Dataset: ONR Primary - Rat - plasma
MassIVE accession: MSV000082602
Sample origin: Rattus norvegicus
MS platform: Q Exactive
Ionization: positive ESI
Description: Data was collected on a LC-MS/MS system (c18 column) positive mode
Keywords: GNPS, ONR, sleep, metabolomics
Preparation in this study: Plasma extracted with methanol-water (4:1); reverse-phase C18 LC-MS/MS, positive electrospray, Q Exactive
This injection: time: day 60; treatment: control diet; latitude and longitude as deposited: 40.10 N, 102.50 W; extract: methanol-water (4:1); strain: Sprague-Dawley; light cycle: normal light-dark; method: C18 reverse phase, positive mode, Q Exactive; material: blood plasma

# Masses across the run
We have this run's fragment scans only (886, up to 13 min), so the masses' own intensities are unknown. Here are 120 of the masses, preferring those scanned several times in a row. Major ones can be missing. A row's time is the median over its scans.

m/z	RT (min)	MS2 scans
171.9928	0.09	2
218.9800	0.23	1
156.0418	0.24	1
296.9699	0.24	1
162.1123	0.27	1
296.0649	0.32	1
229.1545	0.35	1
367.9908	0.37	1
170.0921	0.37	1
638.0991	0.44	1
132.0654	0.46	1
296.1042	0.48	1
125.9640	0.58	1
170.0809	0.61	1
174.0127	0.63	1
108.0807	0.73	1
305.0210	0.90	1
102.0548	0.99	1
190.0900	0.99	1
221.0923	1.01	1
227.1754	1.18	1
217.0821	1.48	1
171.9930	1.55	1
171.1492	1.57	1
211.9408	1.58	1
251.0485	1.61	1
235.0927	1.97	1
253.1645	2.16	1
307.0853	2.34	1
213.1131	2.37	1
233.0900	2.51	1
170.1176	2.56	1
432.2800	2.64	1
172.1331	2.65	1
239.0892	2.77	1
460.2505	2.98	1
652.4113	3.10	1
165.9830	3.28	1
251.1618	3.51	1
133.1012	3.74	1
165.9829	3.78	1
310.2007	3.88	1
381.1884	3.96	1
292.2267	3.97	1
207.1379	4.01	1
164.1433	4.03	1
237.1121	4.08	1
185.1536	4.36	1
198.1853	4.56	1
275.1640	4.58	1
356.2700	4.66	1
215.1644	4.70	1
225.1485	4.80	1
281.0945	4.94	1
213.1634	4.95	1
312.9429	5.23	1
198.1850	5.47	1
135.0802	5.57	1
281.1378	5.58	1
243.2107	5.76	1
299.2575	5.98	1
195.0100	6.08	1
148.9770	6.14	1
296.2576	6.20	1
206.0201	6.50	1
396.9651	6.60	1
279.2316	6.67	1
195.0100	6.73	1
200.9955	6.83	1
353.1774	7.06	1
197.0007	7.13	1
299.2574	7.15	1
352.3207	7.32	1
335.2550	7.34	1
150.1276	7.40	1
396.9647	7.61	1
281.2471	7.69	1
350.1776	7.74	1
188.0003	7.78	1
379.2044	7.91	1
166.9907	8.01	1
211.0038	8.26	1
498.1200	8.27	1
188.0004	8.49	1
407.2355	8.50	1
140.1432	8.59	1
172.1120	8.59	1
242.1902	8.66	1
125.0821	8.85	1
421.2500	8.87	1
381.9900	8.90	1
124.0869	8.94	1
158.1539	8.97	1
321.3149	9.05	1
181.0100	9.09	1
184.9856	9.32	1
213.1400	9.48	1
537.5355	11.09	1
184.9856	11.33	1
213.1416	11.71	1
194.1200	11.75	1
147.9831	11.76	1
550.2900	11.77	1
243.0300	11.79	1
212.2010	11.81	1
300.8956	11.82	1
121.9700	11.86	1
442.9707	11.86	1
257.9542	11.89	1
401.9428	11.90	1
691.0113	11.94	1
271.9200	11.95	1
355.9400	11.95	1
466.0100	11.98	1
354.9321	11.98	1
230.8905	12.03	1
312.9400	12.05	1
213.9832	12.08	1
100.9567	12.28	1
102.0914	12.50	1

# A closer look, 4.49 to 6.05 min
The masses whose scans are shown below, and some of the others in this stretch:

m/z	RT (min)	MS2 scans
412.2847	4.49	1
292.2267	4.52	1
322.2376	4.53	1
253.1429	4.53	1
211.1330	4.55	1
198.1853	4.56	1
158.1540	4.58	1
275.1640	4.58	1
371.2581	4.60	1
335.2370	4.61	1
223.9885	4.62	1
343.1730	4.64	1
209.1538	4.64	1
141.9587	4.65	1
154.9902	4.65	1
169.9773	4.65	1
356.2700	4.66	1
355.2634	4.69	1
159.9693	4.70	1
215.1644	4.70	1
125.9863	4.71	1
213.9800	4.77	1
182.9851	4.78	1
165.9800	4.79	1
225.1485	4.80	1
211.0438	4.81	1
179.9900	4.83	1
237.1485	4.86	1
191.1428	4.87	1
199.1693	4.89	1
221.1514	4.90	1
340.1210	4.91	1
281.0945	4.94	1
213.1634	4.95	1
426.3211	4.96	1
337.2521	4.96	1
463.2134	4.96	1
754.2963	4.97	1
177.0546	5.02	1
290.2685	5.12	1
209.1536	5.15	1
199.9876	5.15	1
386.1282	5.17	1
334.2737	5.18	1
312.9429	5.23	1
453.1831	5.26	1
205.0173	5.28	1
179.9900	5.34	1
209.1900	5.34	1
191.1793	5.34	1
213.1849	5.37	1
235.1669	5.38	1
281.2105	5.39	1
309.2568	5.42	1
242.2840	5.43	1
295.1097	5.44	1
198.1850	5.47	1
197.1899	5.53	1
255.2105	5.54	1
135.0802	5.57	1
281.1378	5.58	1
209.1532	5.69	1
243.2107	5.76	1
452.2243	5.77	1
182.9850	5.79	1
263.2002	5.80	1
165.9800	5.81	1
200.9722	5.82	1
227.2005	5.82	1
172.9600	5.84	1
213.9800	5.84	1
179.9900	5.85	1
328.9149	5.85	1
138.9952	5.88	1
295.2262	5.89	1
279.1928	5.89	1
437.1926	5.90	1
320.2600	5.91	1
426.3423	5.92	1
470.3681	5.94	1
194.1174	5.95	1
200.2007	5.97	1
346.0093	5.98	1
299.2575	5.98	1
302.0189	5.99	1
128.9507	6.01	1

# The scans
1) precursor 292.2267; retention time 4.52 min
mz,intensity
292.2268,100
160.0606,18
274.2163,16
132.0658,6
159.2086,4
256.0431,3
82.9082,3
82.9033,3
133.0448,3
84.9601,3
Ion formula probably C18H30NO2+.

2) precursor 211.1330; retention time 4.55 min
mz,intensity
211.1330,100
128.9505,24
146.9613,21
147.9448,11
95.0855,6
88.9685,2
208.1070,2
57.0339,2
Ion formula probably C12H19O3+. The call may need more than this one scan.

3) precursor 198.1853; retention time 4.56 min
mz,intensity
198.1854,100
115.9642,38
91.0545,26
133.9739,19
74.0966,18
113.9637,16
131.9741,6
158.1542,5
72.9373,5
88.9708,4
Ion formula probably C12H24NO+. A better scan would help confirm this.

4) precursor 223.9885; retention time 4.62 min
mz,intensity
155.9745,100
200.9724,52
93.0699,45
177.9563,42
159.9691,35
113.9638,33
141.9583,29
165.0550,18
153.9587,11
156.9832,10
Reads as inorganic or metal-containing ion. (p = 0.80)

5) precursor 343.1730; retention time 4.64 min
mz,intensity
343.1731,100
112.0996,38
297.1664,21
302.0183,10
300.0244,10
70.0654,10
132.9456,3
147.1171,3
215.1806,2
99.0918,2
Formula: undetermined. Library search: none.

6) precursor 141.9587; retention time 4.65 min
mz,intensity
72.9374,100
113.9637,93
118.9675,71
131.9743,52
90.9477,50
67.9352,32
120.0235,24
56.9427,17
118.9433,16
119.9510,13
Reads as inorganic or metal-containing ion. (p = 0.80)

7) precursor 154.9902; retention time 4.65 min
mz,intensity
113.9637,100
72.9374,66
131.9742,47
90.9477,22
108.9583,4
Reads as inorganic or metal-containing ion. (p = 0.80)

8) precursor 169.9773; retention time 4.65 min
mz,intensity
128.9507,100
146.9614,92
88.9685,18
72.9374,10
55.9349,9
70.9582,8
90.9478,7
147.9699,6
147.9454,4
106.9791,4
Reads as inorganic or metal-containing ion. (p = 0.80)

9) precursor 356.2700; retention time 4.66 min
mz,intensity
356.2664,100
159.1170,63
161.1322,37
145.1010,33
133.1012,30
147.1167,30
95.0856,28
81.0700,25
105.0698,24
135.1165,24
Candidate ion formulas, none certain: C22H34N3O+, score 0.12. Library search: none.

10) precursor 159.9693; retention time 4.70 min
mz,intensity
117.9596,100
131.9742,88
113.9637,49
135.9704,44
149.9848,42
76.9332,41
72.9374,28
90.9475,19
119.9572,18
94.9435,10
Reads as inorganic or metal-containing ion. (p = 0.80)

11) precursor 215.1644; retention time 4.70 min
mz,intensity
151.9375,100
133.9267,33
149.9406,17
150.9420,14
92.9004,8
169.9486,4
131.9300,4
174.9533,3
Reads as inorganic or metal-containing ion. (p = 0.80)

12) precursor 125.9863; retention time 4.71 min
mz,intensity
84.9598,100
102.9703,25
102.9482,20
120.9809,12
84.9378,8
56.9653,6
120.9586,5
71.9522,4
Reads as inorganic or metal-containing ion. (p = 0.80)

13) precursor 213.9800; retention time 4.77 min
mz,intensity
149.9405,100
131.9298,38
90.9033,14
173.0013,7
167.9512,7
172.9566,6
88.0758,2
Reads as inorganic or metal-containing ion. (p = 0.80)

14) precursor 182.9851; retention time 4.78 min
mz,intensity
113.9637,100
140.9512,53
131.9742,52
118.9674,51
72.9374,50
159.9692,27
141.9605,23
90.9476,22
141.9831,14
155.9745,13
Reads as inorganic or metal-containing ion. (p = 0.80)

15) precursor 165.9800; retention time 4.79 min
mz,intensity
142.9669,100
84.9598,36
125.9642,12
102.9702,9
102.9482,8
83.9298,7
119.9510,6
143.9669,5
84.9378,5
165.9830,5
Reads as inorganic or metal-containing ion. (p = 0.80)

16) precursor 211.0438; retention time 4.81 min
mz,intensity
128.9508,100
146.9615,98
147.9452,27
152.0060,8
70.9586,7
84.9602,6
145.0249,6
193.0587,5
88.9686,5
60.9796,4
Reads as inorganic or metal-containing ion. (p = 0.80)

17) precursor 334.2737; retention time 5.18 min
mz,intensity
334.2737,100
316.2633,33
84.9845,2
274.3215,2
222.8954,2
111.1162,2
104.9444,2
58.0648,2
Composition C21H36NO2+; not identified further. (p = 0.99).
Peak assignments:
- m/z 334.2737 C21H36NO2+ precursor
- m/z 316.2633 C21H34NO+ loss of H2O
- m/z 111.1162 C8H15+
- m/z 58.0648 C3H8N+

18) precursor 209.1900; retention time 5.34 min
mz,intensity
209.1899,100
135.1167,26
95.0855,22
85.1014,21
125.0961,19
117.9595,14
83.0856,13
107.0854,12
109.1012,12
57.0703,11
Composition C14H25O+; not identified further. (p = 1.00).
Peak assignments:
- m/z 209.1899 C14H25O+ precursor
- m/z 135.1167 C10H15+ loss of C4H10O
- m/z 125.0961 C8H13O+ loss of C6H12
- m/z 109.1012 C8H13+ loss of C6H12O
- m/z 107.0854 C8H11+ loss of C6H14O
- m/z 95.0855 C7H11+ loss of C7H14O
- m/z 85.1014 C6H13+ loss of C8H12O
- m/z 83.0856 C6H11+ loss of C8H14O
- m/z 57.0703 C4H9+ loss of C10H16O

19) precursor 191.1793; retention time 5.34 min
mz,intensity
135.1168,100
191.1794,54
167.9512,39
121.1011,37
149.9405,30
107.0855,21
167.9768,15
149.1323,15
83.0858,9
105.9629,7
Composition C14H23+; not identified further. (p = 1.00).
Possible structures for C14H24O [M+H-H2O]+ (probability):
- 0.08 CC(C)=CC1(O)C2(C)CCC(C2)C1(C)C
- 0.04 2-methyl-4-(2,6,6-trimethylcyclohexen-1-yl)but-3-en-2-ol, CC1=C(C=CC(C)(C)O)C(C)(C)CCC1
- 0.03 1,2,3,3,5,6-hexamethylbicyclo[2.2.2]oct-5-en-2-ol, CC1=C(C)C2(C)CCC1C(C)(C)C2(C)O
- 0.85 none of these
Peak assignments:
- m/z 191.1794 C14H23+ precursor
- m/z 149.1323 C11H17+ loss of C3H6
- m/z 135.1168 C10H15+ loss of C4H8
- m/z 121.1011 C9H13+ loss of C5H10
- m/z 107.0855 C8H11+ loss of C6H12
- m/z 83.0858 C6H11+ loss of C8H12

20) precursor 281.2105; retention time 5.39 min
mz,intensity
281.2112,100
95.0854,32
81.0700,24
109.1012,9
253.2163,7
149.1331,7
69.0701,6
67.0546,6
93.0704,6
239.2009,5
Composition C17H29O3+; not identified further. (p = 0.99).
Peak assignments:
- m/z 281.2112 C17H29O3+ precursor
- m/z 253.2163 C16H29O2+ loss of CO
- m/z 239.2009 C15H27O2+ loss of C2H2O
- m/z 149.1331 C11H17+ loss of C6H12O3
- m/z 109.1012 C8H13+ loss of C9H16O3
- m/z 95.0854 C7H11+ loss of C10H18O3
- m/z 93.0704 C7H9+ loss of C10H20O3
- m/z 81.0700 C6H9+
- m/z 69.0701 C5H9+
- m/z 67.0546 C5H7+

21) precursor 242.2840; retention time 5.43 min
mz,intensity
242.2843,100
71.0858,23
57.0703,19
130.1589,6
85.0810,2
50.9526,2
Composition C16H36N+; not identified further. (p = 1.00). Likely class: Organonitrogen compounds.
Peak assignments:
- m/z 242.2843 C16H36N+ precursor
- m/z 130.1589 C8H20N+ loss of C8H16
- m/z 71.0858 C5H11+ loss of C11H25N
- m/z 57.0703 C4H9+ loss of C12H27N

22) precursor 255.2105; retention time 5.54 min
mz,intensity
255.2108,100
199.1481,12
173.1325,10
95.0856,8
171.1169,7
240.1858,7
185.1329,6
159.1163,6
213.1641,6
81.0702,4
Composition C19H27+; not identified further. (p = 0.94).
Possible structures (probability):
- 0.06 CC(C)C1=C2C3=CC=CCC(O)C3(C)CCC2(C)CC1 as [M+H-H2O]+
- 0.05 CC12CCCCC1=CC=C1C2=CCC2(C)CCCC12 as [M+H]+
- 0.03 C=C1CCCC2(C)c3ccc(C(C)C)cc3CCC12 as [M+H]+
- 0.86 none of these
Peak assignments:
- m/z 255.2108 C19H27+ precursor
- m/z 213.1641 C16H21+ loss of C3H6
- m/z 199.1481 C15H19+ loss of C4H8
- m/z 185.1329 C14H17+ loss of C5H10
- m/z 173.1325 C13H17+ loss of C6H10
- m/z 171.1169 C13H15+ loss of C6H12
- m/z 159.1163 C12H15+ loss of C7H12
- m/z 95.0856 C7H11+ loss of C12H16
- m/z 81.0702 C6H9+ loss of C13H18

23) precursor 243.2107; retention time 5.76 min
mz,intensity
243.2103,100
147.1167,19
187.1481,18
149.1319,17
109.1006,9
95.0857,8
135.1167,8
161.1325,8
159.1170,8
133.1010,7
Composition C18H27+; not identified further. (p = 1.00).
Peak assignments:
- m/z 243.2103 C18H27+ precursor
- m/z 187.1481 C14H19+ loss of C4H8
- m/z 161.1325 C12H17+ loss of C6H10
- m/z 159.1170 C12H15+ loss of C6H12
- m/z 149.1319 C11H17+ loss of C7H10
- m/z 147.1167 C11H15+ loss of C7H12
- m/z 135.1167 C10H15+ loss of C8H12
- m/z 133.1010 C10H13+ loss of C8H14
- m/z 109.1006 C8H13+ loss of C10H14
- m/z 95.0857 C7H11+ loss of C11H16

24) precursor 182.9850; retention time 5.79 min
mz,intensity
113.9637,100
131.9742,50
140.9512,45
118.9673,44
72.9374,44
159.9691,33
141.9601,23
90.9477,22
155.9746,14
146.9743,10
Reads as inorganic or metal-containing ion. (p = 0.80)

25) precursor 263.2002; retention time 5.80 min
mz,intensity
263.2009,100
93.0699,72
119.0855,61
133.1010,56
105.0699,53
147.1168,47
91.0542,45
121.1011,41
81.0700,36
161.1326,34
Composition C17H27O2+; not identified further. (p = 1.00).
Peak assignments:
- m/z 263.2009 C17H27O2+ precursor
- m/z 161.1326 C12H17+ loss of C5H10O2
- m/z 147.1168 C11H15+ loss of C6H12O2
- m/z 133.1010 C10H13+ loss of C7H14O2
- m/z 121.1011 C9H13+ loss of C8H14O2
- m/z 119.0855 C9H11+ loss of C8H16O2
- m/z 105.0699 C8H9+ loss of C9H18O2
- m/z 93.0699 C7H9+ loss of C10H18O2
- m/z 91.0542 C7H7+ loss of C10H20O2
- m/z 81.0700 C6H9+ loss of C11H18O2

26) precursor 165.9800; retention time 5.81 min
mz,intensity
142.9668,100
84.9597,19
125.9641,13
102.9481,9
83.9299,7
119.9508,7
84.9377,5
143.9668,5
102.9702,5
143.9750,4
Reads as inorganic or metal-containing ion. (p = 0.80)

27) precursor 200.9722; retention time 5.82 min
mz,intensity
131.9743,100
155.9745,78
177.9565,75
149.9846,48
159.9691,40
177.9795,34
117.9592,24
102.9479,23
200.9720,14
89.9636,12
Reads as inorganic or metal-containing ion. (p = 0.80)

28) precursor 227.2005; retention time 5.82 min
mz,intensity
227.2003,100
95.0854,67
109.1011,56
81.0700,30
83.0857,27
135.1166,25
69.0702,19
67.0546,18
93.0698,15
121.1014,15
Likely formula C14H26O2 ([M+H]+, ion C14H27O2+). (p = 0.90).
Possible structures for C14H26O2 [M+H]+ (probability):
- 0.06 oxacyclopentadecan-8-one, O=C1CCCCCCCOCCCCCC1
- 0.05 14-hydroxytetradec-9-en-2-one, CC(=O)CCCCCCC=CCCCCO
- 0.04 tetradeca-5,9-diene-1,14-diol, OCCCCC=CCCC=CCCCCO
- 0.85 none of these
Peak assignments:
- m/z 227.2003 C14H27O2+ precursor
- m/z 121.1014 C9H13+
- m/z 109.1011 C8H13+ loss of C6H14O2
- m/z 95.0854 C7H11+ loss of C7H16O2
- m/z 93.0698 C7H9+
- m/z 83.0857 C6H11+ loss of C8H16O2
- m/z 81.0700 C6H9+ loss of C8H18O2
- m/z 69.0702 C5H9+ loss of C9H18O2
- m/z 67.0546 C5H7+ loss of C9H20O2

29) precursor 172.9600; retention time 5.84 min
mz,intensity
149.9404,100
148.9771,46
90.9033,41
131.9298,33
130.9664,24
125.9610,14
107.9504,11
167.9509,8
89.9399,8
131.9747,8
Reads as inorganic or metal-containing ion. (p = 0.80)

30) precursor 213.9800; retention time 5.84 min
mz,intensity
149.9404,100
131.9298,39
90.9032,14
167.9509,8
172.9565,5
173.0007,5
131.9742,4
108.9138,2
Reads as inorganic or metal-containing ion. (p = 0.80)

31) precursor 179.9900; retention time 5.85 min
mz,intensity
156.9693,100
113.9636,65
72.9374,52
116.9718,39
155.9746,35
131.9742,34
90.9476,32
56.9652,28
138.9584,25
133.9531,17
Reads as inorganic or metal-containing ion. (p = 0.80)

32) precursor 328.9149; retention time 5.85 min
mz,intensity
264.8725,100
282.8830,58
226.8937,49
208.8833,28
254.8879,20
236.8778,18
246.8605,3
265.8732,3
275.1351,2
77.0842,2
Reads as inorganic or metal-containing ion. (p = 0.80)

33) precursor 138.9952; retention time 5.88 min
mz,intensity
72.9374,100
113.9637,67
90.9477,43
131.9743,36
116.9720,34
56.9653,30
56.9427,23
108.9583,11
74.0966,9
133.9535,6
Reads as inorganic or metal-containing ion. (p = 0.80)

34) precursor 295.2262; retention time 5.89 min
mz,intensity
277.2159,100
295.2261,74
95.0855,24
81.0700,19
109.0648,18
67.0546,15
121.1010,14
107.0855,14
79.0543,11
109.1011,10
Composition C18H31O3+; not identified further. (p = 1.00).
Peak assignments:
- m/z 295.2261 C18H31O3+ precursor
- m/z 277.2159 C18H29O2+ loss of H2O
- m/z 121.1010 C9H13+ loss of C9H18O3
- m/z 109.1011 C8H13+ loss of C10H18O3
- m/z 109.0648 C7H9O+ loss of C11H22O2
- m/z 107.0855 C8H11+ loss of C10H20O3
- m/z 95.0855 C7H11+
- m/z 81.0700 C6H9+
- m/z 79.0543 C6H7+
- m/z 67.0546 C5H7+

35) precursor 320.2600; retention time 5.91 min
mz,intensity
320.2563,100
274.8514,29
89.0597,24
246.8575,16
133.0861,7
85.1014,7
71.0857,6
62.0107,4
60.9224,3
Formula: undetermined. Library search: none.

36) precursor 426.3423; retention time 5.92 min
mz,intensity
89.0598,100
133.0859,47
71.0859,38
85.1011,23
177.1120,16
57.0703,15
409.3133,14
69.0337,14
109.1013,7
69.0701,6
[M+NH4]+ of C21H44O7; a weak lead is CCCCCCCCCOCCOCCOCCOCCOCCOCCO or something close to it. (p = 0.52). Likely class: Organooxygen compounds.
Possible structures for C21H44O7 [M+NH4]+ (probability):
- 0.41 CCCCCCCCCOCCOCCOCCOCCOCCOCCO
- 0.03 CCC(C)CCCCCOCCOCCOCCOCCOCCOCCO (in silico)
- 0.56 none of these
Peak assignments:
- m/z 177.1120 C8H17O4+
- m/z 133.0859 C6H13O3+
- m/z 109.1013 C8H13+
- m/z 89.0598 C4H9O2+
- m/z 85.1011 C6H13+
- m/z 71.0859 C5H11+
- m/z 69.0701 C5H9+
- m/z 69.0337 C4H5O+
- m/z 57.0703 C4H9+

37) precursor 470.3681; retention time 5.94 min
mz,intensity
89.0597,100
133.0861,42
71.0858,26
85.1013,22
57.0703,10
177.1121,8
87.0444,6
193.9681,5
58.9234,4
[M+NH4]+ of C23H48O8; a weak lead is CCCCCCCCCOCCOCCOCCOCCOCCOCCOCCO or something close to it. (p = 0.52). Likely class: Organooxygen compounds.
Possible structures for C23H48O8 [M+NH4]+ (probability):
- 0.41 CCCCCCCCCOCCOCCOCCOCCOCCOCCOCCO
- 0.03 CCC(C)CCCCCOCCOCCOCCOCCOCCOCCOCCO (in silico)
- 0.03 CC(C)CCCCCCOCCOCCOCCOCCOCCOCCOCCO (in silico)
- 0.53 none of these
Peak assignments:
- m/z 177.1121 C8H17O4+
- m/z 133.0861 C6H13O3+
- m/z 89.0597 C4H9O2+
- m/z 87.0444 C4H7O2+
- m/z 85.1013 C6H13+
- m/z 71.0858 C5H11+
- m/z 57.0703 C4H9+

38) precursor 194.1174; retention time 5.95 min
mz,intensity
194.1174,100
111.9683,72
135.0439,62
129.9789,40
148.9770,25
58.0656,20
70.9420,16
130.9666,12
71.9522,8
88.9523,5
Composition C11H16NO2+; not identified further.

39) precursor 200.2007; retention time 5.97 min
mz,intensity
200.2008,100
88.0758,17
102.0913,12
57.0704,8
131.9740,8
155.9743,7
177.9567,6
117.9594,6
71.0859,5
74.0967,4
[M+H]+ of C12H25NO; a weak lead is Dodecanamide, CCCCCCCCCCCC(N)=O or something close to it. (p = 0.59).
Peak assignments:
- m/z 200.2008 C12H26NO+ precursor
- m/z 102.0913 C5H12NO+ loss of C7H14
- m/z 88.0758 C4H10NO+ loss of C8H16
- m/z 74.0967 C4H12N+ loss of C8H14O
- m/z 71.0859 C5H11+ loss of C7H15NO
- m/z 57.0704 C4H9+ loss of C8H17NO

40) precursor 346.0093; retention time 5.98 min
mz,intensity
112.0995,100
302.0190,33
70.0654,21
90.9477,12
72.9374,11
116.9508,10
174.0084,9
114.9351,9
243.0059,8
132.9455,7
Reads as iron adduct ion (FeC10H14N2O8+). (p = 0.67)

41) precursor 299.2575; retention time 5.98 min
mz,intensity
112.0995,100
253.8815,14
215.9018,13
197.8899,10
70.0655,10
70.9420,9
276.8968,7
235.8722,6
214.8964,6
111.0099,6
Formula: undetermined. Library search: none.

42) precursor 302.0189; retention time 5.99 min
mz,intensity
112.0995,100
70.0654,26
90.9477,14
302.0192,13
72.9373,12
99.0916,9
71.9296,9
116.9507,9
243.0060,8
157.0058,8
Formula: undetermined. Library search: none.

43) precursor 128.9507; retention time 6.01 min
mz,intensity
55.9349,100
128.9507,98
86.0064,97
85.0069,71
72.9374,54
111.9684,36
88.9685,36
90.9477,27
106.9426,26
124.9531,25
Reads as inorganic or metal-containing ion. (p = 0.80)

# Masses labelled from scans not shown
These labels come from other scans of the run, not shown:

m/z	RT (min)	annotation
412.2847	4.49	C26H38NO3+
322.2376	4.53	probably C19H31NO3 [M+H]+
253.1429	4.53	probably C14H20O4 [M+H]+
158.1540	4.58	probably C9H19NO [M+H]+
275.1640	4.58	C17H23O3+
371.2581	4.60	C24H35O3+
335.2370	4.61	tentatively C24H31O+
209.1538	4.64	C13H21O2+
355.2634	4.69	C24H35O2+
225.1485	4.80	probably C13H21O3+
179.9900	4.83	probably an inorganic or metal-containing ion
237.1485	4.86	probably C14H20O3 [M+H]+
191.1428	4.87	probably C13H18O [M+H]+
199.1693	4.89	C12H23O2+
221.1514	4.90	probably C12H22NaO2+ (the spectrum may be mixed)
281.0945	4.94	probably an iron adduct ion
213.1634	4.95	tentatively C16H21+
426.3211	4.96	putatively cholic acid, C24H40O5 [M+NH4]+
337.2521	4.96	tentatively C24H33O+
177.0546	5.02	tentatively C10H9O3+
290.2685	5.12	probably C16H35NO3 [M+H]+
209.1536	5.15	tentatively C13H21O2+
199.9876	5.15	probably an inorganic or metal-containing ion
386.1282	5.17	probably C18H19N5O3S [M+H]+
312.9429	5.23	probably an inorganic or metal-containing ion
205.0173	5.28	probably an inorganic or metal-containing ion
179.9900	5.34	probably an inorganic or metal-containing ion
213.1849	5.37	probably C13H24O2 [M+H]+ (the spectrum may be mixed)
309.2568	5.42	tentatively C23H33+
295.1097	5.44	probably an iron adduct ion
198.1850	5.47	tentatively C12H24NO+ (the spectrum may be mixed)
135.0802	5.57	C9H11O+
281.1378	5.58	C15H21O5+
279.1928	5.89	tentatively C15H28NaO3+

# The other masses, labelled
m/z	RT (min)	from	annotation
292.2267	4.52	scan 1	tentatively C18H30NO2+
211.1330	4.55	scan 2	tentatively C12H19O3+
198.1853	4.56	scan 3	tentatively C12H24NO+
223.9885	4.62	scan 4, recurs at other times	probably an inorganic or metal-containing ion (perhaps background, or a peak's tail)
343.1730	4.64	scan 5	unknown
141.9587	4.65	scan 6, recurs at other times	probably an inorganic or metal-containing ion (perhaps background, or a peak's tail)
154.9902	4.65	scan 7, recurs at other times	probably an inorganic or metal-containing ion (perhaps background, or a peak's tail)
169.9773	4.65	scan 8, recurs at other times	probably an inorganic or metal-containing ion (perhaps background, or a peak's tail)
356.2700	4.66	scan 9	unknown
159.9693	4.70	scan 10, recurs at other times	probably an inorganic or metal-containing ion (perhaps background, or a peak's tail)
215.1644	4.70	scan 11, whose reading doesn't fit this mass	unknown
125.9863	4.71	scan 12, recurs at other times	probably an inorganic or metal-containing ion (perhaps background, or a peak's tail)
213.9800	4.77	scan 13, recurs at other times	probably an inorganic or metal-containing ion (perhaps background, or a peak's tail)
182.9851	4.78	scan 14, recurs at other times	probably an inorganic or metal-containing ion (perhaps background, or a peak's tail)
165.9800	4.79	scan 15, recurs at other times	probably an inorganic or metal-containing ion (perhaps background, or a peak's tail)
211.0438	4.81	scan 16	probably an inorganic or metal-containing ion
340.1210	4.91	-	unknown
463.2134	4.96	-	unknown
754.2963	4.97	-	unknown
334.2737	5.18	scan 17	C21H36NO2+
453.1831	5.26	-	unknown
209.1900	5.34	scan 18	C14H25O+
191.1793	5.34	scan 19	C14H23+
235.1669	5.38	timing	probably [M+Na]+ of the molecule that gives 213.1849 (C13H24O2)
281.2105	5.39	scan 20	C17H29O3+
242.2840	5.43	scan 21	C16H36N+
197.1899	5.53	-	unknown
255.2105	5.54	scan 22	C19H27+
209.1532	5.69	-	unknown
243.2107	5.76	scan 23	C18H27+
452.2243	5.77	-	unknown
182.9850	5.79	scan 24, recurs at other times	probably an inorganic or metal-containing ion (perhaps background, or a peak's tail)
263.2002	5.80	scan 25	C17H27O2+
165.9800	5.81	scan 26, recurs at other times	probably an inorganic or metal-containing ion (perhaps background, or a peak's tail)
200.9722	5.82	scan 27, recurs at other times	probably an inorganic or metal-containing ion (perhaps background, or a peak's tail)
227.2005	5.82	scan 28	probably C14H26O2 [M+H]+
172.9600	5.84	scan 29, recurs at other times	probably an inorganic or metal-containing ion (perhaps background, or a peak's tail)
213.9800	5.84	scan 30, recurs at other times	probably an inorganic or metal-containing ion (perhaps background, or a peak's tail)
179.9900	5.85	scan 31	probably an inorganic or metal-containing ion
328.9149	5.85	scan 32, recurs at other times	probably an inorganic or metal-containing ion (perhaps background, or a peak's tail)
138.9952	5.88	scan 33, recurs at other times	probably an inorganic or metal-containing ion (perhaps background, or a peak's tail)
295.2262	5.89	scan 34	C18H31O3+
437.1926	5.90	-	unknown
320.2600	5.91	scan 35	unknown
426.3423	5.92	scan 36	tentatively CCCCCCCCCOCCOCCOCCOCCOCCOCCO or an isomer, C21H44O7 [M+NH4]+, usually a lab contaminant
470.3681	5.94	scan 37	tentatively CCCCCCCCCOCCOCCOCCOCCOCCOCCOCCO or an isomer, C23H48O8 [M+NH4]+, usually a lab contaminant
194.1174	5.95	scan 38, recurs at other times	probably C11H16NO2+ (perhaps background, or a peak's tail)
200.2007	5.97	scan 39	tentatively Dodecanamide or an isomer, C12H25NO [M+H]+, usually a lab contaminant
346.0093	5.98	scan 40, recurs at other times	probably an iron adduct ion (perhaps background, or a peak's tail)
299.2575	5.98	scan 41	unknown
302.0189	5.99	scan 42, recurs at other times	unknown (perhaps background, or a peak's tail)
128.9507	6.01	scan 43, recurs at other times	probably an inorganic or metal-containing ion (perhaps background, or a peak's tail)

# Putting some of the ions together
- At 5.37 min, 2 masses probably come from one molecule, C13H24O2: 213.1849 [M+H]+ and 235.1669 [M+Na]+.